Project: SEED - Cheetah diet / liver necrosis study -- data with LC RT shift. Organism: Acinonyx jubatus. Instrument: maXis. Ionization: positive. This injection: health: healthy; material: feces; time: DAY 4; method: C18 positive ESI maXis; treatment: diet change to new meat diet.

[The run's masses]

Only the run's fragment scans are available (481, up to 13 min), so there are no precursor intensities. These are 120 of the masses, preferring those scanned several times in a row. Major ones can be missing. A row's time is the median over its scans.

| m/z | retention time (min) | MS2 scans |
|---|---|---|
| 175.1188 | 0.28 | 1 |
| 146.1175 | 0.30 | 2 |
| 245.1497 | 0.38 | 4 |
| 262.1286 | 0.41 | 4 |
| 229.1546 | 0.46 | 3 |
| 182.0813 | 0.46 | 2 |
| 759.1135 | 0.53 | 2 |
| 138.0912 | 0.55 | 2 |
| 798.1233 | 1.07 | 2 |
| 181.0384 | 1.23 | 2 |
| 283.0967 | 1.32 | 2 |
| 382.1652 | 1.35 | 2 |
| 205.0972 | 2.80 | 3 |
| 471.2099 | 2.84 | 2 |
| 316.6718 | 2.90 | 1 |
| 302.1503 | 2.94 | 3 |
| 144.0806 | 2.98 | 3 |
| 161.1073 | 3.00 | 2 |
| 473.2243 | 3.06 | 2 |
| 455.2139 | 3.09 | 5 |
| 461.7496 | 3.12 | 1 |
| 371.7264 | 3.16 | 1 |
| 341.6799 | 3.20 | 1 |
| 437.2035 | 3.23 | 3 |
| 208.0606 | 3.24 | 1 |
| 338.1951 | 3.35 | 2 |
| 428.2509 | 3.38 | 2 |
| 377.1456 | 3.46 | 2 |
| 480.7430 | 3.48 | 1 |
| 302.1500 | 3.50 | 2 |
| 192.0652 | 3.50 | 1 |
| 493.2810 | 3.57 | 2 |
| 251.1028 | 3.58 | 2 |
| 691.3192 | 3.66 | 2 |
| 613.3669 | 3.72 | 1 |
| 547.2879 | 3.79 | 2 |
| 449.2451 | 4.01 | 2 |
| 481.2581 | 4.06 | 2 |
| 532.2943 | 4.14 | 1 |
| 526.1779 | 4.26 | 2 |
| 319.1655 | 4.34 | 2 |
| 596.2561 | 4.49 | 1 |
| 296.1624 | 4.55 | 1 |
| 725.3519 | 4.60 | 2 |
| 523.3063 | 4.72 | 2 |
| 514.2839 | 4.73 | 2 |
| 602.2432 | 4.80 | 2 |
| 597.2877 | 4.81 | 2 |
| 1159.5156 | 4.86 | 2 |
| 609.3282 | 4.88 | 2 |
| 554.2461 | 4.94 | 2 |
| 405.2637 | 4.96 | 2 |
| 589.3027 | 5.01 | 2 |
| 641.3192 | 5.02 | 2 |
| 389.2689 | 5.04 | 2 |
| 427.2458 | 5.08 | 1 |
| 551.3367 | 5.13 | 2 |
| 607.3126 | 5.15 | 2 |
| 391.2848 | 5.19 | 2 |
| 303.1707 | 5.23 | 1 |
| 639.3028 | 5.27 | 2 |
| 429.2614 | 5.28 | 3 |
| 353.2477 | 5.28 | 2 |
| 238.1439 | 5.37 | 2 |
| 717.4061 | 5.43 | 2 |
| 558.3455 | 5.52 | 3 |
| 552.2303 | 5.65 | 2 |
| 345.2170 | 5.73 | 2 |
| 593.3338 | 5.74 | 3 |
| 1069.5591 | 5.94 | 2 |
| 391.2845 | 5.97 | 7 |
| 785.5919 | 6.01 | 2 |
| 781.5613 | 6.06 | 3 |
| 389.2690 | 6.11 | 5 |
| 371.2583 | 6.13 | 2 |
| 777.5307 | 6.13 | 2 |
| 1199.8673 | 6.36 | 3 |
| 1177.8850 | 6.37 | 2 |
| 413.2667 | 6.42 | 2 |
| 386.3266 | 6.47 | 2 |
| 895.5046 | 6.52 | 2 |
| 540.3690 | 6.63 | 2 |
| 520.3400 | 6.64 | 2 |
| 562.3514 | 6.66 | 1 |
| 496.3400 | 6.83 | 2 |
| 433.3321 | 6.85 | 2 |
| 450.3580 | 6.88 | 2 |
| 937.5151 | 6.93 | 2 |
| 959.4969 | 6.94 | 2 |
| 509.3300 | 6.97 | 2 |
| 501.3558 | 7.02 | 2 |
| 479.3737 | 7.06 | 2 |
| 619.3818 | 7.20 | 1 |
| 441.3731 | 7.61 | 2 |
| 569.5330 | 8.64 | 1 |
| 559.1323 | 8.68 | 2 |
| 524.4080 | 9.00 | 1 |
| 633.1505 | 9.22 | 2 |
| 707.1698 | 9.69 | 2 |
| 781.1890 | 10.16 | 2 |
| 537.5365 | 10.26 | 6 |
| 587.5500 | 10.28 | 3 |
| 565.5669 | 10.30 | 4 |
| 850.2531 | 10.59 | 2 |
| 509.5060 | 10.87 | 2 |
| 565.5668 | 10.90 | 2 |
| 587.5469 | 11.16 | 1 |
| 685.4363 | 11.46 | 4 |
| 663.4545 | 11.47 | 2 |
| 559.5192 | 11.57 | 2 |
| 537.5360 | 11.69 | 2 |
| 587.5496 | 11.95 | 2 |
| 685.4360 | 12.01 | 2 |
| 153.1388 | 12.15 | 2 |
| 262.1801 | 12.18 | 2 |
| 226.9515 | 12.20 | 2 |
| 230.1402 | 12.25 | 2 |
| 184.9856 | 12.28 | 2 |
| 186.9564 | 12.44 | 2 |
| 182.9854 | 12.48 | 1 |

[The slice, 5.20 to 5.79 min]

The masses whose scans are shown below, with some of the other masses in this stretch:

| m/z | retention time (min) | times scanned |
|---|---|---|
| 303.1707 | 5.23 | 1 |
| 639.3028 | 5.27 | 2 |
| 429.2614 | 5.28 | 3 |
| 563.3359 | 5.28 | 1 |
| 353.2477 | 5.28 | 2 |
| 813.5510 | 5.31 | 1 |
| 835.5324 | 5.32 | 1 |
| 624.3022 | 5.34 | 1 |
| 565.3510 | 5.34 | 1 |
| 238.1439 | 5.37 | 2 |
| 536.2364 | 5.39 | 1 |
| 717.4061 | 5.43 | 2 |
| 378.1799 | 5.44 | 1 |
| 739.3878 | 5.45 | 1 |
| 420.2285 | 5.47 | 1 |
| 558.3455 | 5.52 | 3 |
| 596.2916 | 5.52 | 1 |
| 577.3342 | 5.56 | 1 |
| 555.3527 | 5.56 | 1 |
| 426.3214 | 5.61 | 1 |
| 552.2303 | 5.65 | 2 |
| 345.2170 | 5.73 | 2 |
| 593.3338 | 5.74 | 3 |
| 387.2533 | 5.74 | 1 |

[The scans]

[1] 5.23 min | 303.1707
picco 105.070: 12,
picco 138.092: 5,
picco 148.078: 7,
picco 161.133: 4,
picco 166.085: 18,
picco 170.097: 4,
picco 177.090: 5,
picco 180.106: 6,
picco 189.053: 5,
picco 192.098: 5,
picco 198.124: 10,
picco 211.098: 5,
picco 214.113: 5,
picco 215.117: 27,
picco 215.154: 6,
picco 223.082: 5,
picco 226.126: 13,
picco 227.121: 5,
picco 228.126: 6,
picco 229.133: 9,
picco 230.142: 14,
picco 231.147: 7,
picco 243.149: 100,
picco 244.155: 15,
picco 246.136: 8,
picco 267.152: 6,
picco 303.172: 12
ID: [M+H]+ of C17H22N2O3; a weak lead is CCC1=C(C)C(=O)NC1=Cc1[nH]c(C)c(CCC(=O)O)c1C or something close to it. Confidence 0.51.
Peak assignments: 303.172 = C17H23N2O3+ precursor; 243.149 = C15H19N2O+ (C2H4O2 lost); 230.142 = C14H18N2O+•; 229.133 = C14H17N2O+ (C3H6O2 lost); 215.154 = C14H19N2+ (C3H4O3 lost); 215.117 = C13H15N2O+ (C4H8O2 lost); 177.090 = C11H13O2+; 170.097 = C12H12N+; 166.085 = C9H12NO2+; 161.133 = C12H17+; 138.092 = C8H12NO+; 105.070 = C8H9+
Candidates for C17H22N2O3 [M+H]+, with the chance of each: CCC1=C(C)C(=O)NC1=Cc1[nH]c(C)c(CCC(=O)O)c1C (0.20); CCC1=C(CC)C(=Cc2[nH]cc(CCC(=O)O)c2C)NC1=O (0.04); CCC1=C(C)C(=O)NC1=Cc1cc(C)c(CCCC(=O)O)[nH]1 (0.03); none of these (0.73)

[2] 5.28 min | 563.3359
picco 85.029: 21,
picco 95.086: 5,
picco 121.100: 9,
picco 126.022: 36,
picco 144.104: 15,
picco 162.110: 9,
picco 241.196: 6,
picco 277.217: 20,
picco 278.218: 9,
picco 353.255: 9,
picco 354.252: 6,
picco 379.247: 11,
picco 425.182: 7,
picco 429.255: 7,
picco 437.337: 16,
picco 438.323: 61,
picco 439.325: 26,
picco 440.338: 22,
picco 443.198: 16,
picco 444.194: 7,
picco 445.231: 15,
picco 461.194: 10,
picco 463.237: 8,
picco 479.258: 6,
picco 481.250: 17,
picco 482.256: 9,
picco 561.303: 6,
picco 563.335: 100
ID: Ion formula probably C27H51N2O8S+. A better scan would help confirm this. Confidence 0.70.
Peak assignments: 563.335 = C27H51N2O8S+ precursor; 482.256 = C25H40NO6S+; 481.250 = C25H39NO6S+•; 479.258 = C25H39N2O5S+; 463.237 = C22H39O8S+; 440.338 = C25H46NO5+; 437.337 = C25H45N2O4+; 429.255 = C22H39NO5S+•; 379.247 = C22H35O5+; 353.255 = C17H37O7+; 277.217 = C18H29O2+; 241.196 = C18H25+; 126.022 = C2H8NO3S+; 121.100 = C9H13+; 95.086 = C7H11+; 85.029 = C4H5O2+
Candidates for C27H50N2O8S [M+H]+, with the chance of each: C[N+](C)(C)CC(CC(=O)[O-])OC(=O)CCCCCCCC=CCCCCCCCC(=O)NCCS(=O)(=O)O (in silico) (0.11); none of these (0.89)

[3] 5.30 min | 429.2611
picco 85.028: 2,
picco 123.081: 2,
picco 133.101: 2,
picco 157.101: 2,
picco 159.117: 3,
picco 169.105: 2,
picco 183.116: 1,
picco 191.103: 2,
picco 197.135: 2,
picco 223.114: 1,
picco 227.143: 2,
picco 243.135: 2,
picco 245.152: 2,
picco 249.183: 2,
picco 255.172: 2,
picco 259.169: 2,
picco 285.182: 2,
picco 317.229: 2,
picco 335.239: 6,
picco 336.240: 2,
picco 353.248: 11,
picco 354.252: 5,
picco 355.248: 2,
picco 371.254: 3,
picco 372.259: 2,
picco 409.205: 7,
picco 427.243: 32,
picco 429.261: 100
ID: Composition C24H38NaO5+; not identified further.

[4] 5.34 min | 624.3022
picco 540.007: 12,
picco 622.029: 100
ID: Ion formula probably C31H46NO12+. The call may need more than this one scan. Much of the strong signal is not assigned to this ion.

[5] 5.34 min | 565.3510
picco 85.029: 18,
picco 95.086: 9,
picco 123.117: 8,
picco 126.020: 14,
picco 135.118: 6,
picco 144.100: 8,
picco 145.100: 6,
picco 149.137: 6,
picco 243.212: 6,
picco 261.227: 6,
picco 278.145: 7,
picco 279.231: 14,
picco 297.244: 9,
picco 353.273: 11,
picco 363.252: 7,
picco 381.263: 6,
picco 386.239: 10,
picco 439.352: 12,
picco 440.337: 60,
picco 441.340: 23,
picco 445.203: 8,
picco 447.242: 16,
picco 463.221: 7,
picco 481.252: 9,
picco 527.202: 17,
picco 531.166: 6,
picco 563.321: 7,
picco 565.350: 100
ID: Likely formula C27H52N2O8S ([M+H]+, ion C27H53N2O8S+). A better scan would help confirm this. Confidence 0.77.
Peak assignments: 565.350 = C27H53N2O8S+ precursor; 447.242 = C22H39O7S+; 440.337 = C25H46NO5+; 439.352 = C25H47N2O4+; 381.263 = C22H37O5+; 297.244 = C21H31N+•; 278.145 = C15H22N2OS+•; 123.117 = C9H15+; 95.086 = C7H11+; 85.029 = C4H5O2+
Candidates for C27H52N2O8S [M+H]+, with the chance of each: C[N+](C)(C)CC(CC(=O)[O-])OC(=O)CCCCCCCCCCCCCCCCC(=O)NCCS(=O)(=O)O (in silico) (0.16); none of these (0.84)

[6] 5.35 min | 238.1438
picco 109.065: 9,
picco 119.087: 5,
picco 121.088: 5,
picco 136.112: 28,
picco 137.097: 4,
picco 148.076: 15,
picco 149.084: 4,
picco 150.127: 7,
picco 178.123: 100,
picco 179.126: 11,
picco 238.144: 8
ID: Likely formula C13H19NO3 ([M+H]+, ion C13H20NO3+). Confidence 0.88.
Peak assignments: 238.144 = C13H20NO3+ precursor; 178.123 = C11H16NO+ (C2H4O2 lost); 150.127 = C10H16N+ (C3H4O3 lost); 148.076 = C9H10NO+ (C4H10O2 lost); 137.097 = C9H13O+; 136.112 = C9H14N+; 109.065 = C7H9O+

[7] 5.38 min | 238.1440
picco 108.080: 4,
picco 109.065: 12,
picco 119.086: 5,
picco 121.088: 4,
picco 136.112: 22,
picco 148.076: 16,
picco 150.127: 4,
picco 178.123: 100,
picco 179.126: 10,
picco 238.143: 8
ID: Likely formula C13H19NO3 ([M+H]+, ion C13H20NO3+). Confidence 0.86.
Peak assignments: 238.143 = C13H20NO3+ precursor; 178.123 = C11H16NO+ (C2H4O2 lost); 150.127 = C10H16N+ (C3H4O3 lost); 148.076 = C9H10NO+ (C4H10O2 lost); 136.112 = C9H14N+; 119.086 = C9H11+; 109.065 = C7H9O+; 108.080 = C7H10N+

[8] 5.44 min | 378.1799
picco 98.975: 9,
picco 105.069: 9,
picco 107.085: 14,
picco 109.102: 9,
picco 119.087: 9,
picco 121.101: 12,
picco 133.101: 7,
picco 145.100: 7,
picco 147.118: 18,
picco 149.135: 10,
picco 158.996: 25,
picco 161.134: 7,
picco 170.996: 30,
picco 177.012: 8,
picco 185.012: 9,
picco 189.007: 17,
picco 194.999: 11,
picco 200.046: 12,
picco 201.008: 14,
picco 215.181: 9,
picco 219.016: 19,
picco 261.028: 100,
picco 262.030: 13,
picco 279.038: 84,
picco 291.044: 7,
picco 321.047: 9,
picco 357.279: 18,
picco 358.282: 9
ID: Fragments with one fitting formula: 133.101 C10H13+, 121.101 C9H13+, 107.085 C8H11+.

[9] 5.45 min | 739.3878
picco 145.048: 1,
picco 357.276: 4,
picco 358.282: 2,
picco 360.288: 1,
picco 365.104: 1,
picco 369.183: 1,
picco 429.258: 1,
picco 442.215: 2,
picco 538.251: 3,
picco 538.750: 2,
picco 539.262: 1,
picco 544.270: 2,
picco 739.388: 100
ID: Ion formula probably C36H60NaO14+. A better scan would help confirm this.

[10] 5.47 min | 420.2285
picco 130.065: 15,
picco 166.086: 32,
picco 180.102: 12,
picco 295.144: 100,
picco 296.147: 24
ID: Ion formula probably C25H30N3O3+. Confidence 0.61.
Peak assignments: 295.144 = C18H19N2O2+; 180.102 = C10H14NO2+; 166.086 = C9H12NO2+; 130.065 = C9H8N+

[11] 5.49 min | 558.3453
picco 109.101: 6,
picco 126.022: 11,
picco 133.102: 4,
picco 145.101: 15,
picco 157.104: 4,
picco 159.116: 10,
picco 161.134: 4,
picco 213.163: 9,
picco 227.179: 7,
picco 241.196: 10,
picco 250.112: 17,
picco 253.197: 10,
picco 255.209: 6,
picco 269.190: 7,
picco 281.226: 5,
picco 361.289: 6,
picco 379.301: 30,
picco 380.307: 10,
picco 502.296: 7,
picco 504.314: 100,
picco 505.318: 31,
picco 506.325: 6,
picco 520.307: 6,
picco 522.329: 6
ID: [M+H]+ of C29H51NO7S; a weak lead is CC(CCCC(C)C1CCC2C3C(O)CC4CC(O)CCC4(C)C3CC(O)C12C)C(=O)NCCS(=O)(=O)O or something close to it. Confidence 0.51. Class: Steroids and steroid derivatives.
Peak assignments: 504.314 = C29H46NO4S+ (3 H2O lost); 361.289 = C27H37+; 281.226 = C21H29+; 269.190 = C19H25O+; 250.112 = C10H20NO4S+; 241.196 = C18H25+; 227.179 = C17H23+; 213.163 = C16H21+; 159.116 = C12H15+; 145.101 = C11H13+; 133.102 = C10H13+; 126.022 = C2H8NO3S+; 109.101 = C8H13+
Candidates for C29H51NO7S [M+H]+, with the chance of each: CC(CCCC(C)C1CCC2C3C(O)CC4CC(O)CCC4(C)C3CC(O)C12C)C(=O)NCCS(=O)(=O)O (0.27); CC(CCCC(C)C1C(O)CC2C3C(O)CC4CC(O)CCC4(C)C3CCC21C)C(=O)NCCS(=O)(=O)O (in silico) (0.06); CC(CCCC(C)C1CCC2C3C(O)CC4CC(O)CC(O)C4(C)C3CCC12C)C(=O)NCCS(=O)(=O)O (0.05); none of these (0.62)

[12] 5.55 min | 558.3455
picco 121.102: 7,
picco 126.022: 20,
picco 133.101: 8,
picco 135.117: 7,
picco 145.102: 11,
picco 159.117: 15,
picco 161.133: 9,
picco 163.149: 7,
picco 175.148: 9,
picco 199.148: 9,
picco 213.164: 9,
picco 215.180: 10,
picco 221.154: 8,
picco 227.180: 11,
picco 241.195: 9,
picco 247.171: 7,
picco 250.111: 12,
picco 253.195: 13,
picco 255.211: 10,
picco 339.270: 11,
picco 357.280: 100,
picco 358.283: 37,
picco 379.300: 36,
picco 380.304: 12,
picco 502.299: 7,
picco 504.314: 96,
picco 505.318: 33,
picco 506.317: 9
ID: Ion formula probably C29H52NO7S+. Confidence 0.65.
Peak assignments: 504.314 = C29H46NO4S+ (3 H2O lost); 379.300 = C27H39O+; 357.280 = C24H37O2+; 255.211 = C19H27+; 253.195 = C19H25+; 250.111 = C10H20NO4S+; 241.195 = C18H25+; 227.180 = C17H23+; 221.154 = C14H21O2+; 215.180 = C16H23+; 213.164 = C16H21+; 199.148 = C15H19+; 175.148 = C13H19+; 163.149 = C12H19+; 161.133 = C12H17+; 159.117 = C12H15+; 145.102 = C11H13+; 135.117 = C10H15+; 133.101 = C10H13+; 126.022 = C2H8NO3S+; 121.102 = C9H13+

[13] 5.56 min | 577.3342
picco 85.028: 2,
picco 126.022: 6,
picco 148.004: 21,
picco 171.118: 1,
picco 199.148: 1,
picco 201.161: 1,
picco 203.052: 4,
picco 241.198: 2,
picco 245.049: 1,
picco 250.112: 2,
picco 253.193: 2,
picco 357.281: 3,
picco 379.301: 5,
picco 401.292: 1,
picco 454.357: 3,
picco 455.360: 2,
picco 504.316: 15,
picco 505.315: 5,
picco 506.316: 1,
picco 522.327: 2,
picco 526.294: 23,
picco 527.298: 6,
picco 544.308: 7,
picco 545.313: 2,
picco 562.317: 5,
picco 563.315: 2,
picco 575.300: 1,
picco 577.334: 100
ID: Composition C30H50NaO9+; not identified further. Another ion of the same compound would help confirm this.

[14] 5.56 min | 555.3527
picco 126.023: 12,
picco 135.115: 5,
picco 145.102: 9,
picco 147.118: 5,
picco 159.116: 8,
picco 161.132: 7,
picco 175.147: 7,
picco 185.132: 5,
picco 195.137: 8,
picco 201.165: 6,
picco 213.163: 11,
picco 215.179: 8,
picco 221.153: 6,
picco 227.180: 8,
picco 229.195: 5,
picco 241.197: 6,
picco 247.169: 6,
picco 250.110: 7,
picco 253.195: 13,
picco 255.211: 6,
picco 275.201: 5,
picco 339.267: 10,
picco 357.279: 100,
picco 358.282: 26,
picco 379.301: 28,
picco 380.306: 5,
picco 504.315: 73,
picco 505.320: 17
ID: [M+H]+ of C30H50O9; a weak lead is CC(CCC(=O)O)C1CCC2C3CCC4CC(OC5OC(CO)C(O)C(O)C5O)CCC4(C)C3CC(O)C12C or something close to it. Confidence 0.50.
Peak assignments: 379.301 = C27H39O+; 357.279 = C24H37O2+; 275.201 = C18H27O2+; 255.211 = C19H27+; 253.195 = C19H25+; 247.169 = C16H23O2+; 229.195 = C17H25+; 227.180 = C17H23+; 221.153 = C14H21O2+; 215.179 = C16H23+; 213.163 = C16H21+; 195.137 = C12H19O2+; 185.132 = C14H17+; 175.147 = C13H19+; 161.132 = C12H17+; 159.116 = C12H15+; 147.118 = C11H15+; 145.102 = C11H13+
Candidates for C30H50O9 [M+H]+, with the chance of each: CC(CCC(=O)O)C1CCC2C3CCC4CC(OC5OC(CO)C(O)C(O)C5O)CCC4(C)C3CC(O)C12C (0.30); chenodeoxycholic acid-3-O-glucoside, CC(CCC(=O)O)C1CCC2C3C(O)CC4CC(OC5OC(CO)C(O)C(O)C5O)CCC4(C)C3CCC12C (0.09); CC(CCC(=O)O)C1CCC2C3CC(OC4OC(CO)C(O)C(O)C4O)C4CC(O)CCC4(C)C3CCC12C (0.05); none of these (0.56)

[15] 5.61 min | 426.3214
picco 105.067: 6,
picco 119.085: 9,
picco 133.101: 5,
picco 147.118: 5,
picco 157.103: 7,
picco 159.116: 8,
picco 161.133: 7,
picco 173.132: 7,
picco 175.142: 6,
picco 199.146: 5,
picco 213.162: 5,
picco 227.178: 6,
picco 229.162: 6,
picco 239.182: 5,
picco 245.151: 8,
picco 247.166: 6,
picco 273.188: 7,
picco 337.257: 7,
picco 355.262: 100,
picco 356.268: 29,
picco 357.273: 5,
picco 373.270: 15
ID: [M+NH4]+ of C24H40O5; probably cholic acid, CC(CCC(=O)O)C1CCC2C3C(O)CC4CC(O)CCC4(C)C3CC(O)C12C or a near isomer. Another ion of the same compound would help confirm this. Confidence 0.71.
Peak assignments: 355.262 = C24H35O2+; 173.132 = C13H17+; 161.133 = C12H17+; 147.118 = C11H15+; 133.101 = C10H13+; 119.085 = C9H11+

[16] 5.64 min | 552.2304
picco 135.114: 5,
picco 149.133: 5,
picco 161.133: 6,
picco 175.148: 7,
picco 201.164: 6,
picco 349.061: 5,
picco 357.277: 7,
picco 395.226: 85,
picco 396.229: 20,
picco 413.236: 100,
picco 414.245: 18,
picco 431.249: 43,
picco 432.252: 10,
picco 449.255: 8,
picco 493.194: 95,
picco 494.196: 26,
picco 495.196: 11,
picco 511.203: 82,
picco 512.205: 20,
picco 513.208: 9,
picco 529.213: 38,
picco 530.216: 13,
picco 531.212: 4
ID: Fragments with one fitting formula: 161.133 C12H17+, 149.133 C11H17+.

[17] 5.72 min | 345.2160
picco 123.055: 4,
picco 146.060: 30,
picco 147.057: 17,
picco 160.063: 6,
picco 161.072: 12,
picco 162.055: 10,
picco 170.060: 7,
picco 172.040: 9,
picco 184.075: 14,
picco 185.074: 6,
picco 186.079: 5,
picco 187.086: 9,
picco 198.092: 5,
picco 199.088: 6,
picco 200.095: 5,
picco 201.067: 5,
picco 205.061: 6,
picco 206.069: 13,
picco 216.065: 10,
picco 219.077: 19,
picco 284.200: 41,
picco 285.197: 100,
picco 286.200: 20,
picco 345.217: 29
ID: Likely formula C20H28N2O3 ([M+H]+, ion C20H29N2O3+). Confidence 0.85.
Peak assignments: 345.217 = C20H29N2O3+ precursor; 285.197 = C18H25N2O+ (C2H4O2 lost); 284.200 = C19H26NO+ (CH3NO2 lost); 219.077 = C11H11N2O3+; 216.065 = C12H10NO3+; 206.069 = C10H10N2O3+•; 205.061 = C10H9N2O3+; 199.088 = C12H11N2O+; 198.092 = C13H12NO+; 187.086 = C11H11N2O+; 184.075 = C12H10NO+; 172.040 = C10H6NO2+; 170.060 = C11H8NO+; 162.055 = C9H8NO2+; 161.072 = C9H9N2O+; 146.060 = C9H8NO+; 123.055 = C6H7N2O+

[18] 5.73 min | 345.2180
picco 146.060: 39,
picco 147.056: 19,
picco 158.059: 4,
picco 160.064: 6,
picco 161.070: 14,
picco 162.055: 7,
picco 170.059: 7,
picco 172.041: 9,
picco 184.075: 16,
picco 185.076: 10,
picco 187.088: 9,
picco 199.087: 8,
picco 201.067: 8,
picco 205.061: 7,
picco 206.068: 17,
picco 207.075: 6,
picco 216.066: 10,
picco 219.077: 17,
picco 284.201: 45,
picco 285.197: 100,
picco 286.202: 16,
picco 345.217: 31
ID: Likely formula C20H28N2O3 ([M+H]+, ion C20H29N2O3+). Confidence 0.85.
Peak assignments: 345.217 = C20H29N2O3+ precursor; 285.197 = C18H25N2O+ (C2H4O2 lost); 284.201 = C19H26NO+ (CH3NO2 lost); 219.077 = C11H11N2O3+; 216.066 = C12H10NO3+; 206.068 = C10H10N2O3+•; 205.061 = C10H9N2O3+; 201.067 = C11H9N2O2+; 199.087 = C12H11N2O+; 187.088 = C11H11N2O+; 184.075 = C12H10NO+; 162.055 = C9H8NO2+; 147.056 = C8H7N2O+; 146.060 = C9H8NO+

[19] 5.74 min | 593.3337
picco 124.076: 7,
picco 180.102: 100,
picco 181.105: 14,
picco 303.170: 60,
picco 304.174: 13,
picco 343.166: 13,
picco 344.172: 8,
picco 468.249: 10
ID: Tentatively Urobilinogen, CCC1=C(C)C(Cc2[nH]c(Cc3[nH]c(CC4NC(=O)C(C)=C4CC)c(C)c3CCC(=O)O)c(CCC(=O)O)c2C)NC1=O (C33H44N4O6, [M+H]+). Confidence 0.65.
Peak assignments: 468.249 = C26H34N3O5+; 343.166 = C19H23N2O4+; 303.170 = C17H23N2O3+; 180.102 = C10H14NO2+; 124.076 = C7H10NO+
Candidates for C33H44N4O6 [M+H]+, with the chance of each: Urobilinogen, CCC1=C(C)C(Cc2[nH]c(Cc3[nH]c(CC4NC(=O)C(C)=C4CC)c(C)c3CCC(=O)O)c(CCC(=O)O)c2C)NC1=O (0.65); CCC1=C(C)C(Cc2[nH]c(Cc3[nH]c(CC4NC(=O)C(CC)=C4C)c(C)c3CCC(=O)O)c(CCC(=O)O)c2C)NC1=O (0.06); none of these (0.29)

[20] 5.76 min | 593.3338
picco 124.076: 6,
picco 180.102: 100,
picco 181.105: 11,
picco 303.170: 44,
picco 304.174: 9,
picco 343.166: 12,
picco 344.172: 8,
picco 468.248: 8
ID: Tentatively Urobilinogen, CCC1=C(C)C(Cc2[nH]c(Cc3[nH]c(CC4NC(=O)C(C)=C4CC)c(C)c3CCC(=O)O)c(CCC(=O)O)c2C)NC1=O (C33H44N4O6, [M+H]+). Confidence 0.69.
Peak assignments: 468.248 = C26H34N3O5+; 343.166 = C19H23N2O4+; 303.170 = C17H23N2O3+; 180.102 = C10H14NO2+; 124.076 = C7H10NO+
Candidates for C33H44N4O6 [M+H]+, with the chance of each: Urobilinogen, CCC1=C(C)C(Cc2[nH]c(Cc3[nH]c(CC4NC(=O)C(C)=C4CC)c(C)c3CCC(=O)O)c(CCC(=O)O)c2C)NC1=O (0.69); CCC1=C(C)C(Cc2[nH]c(Cc3[nH]c(CC4NC(=O)C(CC)=C4C)c(C)c3CCC(=O)O)c(CCC(=O)O)c2C)NC1=O (0.06); none of these (0.25)

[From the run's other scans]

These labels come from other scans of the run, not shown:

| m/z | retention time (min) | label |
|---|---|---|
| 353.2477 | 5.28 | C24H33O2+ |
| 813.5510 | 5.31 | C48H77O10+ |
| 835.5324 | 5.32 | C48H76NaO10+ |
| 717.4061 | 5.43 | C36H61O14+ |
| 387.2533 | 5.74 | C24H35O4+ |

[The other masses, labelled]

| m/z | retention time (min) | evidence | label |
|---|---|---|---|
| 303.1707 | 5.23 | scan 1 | tentatively CCC1=C(C)C(=O)NC1=Cc1[nH]c(C)c(CCC(=O)O)c1C or an isomer, C17H22N2O3 [M+H]+ |
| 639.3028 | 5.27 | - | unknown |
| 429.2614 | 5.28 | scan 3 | probably C24H38NaO5+ |
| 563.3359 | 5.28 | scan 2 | tentatively C27H51N2O8S+ |
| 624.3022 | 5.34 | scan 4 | tentatively C31H46NO12+ (the spectrum may be mixed) |
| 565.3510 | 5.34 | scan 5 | probably C27H52N2O8S [M+H]+ |
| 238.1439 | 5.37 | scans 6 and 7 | probably C13H19NO3 [M+H]+ |
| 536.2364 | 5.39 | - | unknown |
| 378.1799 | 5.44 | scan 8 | unknown |
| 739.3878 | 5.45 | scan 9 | tentatively C36H60NaO14+ |
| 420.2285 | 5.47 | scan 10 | tentatively C25H30N3O3+ |
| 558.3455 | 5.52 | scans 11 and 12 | tentatively CC(CCCC(C)C1CCC2C3C(O)CC4CC(O)CCC4(C)C3CC(O)C12C)C(=O)NCCS(=O)(=O)O or an isomer, C29H51NO7S [M+H]+ |
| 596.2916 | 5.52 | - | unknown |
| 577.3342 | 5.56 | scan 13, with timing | probably [M+Na]+ of the molecule that gives 555.3527 (C30H50O9) |
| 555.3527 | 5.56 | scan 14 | tentatively CC(CCC(=O)O)C1CCC2C3CCC4CC(OC5OC(CO)C(O)C(O)C5O)CCC4(C)C3CC(O)C12C or an isomer, C30H50O9 [M+H]+ |
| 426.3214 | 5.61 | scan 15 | likely cholic acid or an isomer, C24H40O5 [M+NH4]+ |
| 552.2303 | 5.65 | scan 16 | unknown |
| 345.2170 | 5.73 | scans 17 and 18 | probably C20H28N2O3 [M+H]+ |
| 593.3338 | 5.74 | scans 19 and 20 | tentatively Urobilinogen, C33H44N4O6 [M+H]+ |

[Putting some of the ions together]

- At 5.56 min, 2 masses probably come from one molecule, tentatively CC(CCC(=O)O)C1CCC2C3CCC4CC(OC5OC(CO)C(O)C(O)C5O)CCC4(C)C3CC(O)C12C or an isomer (C30H50O9): 555.3527 [M+H]+ and 577.3342 [M+Na]+.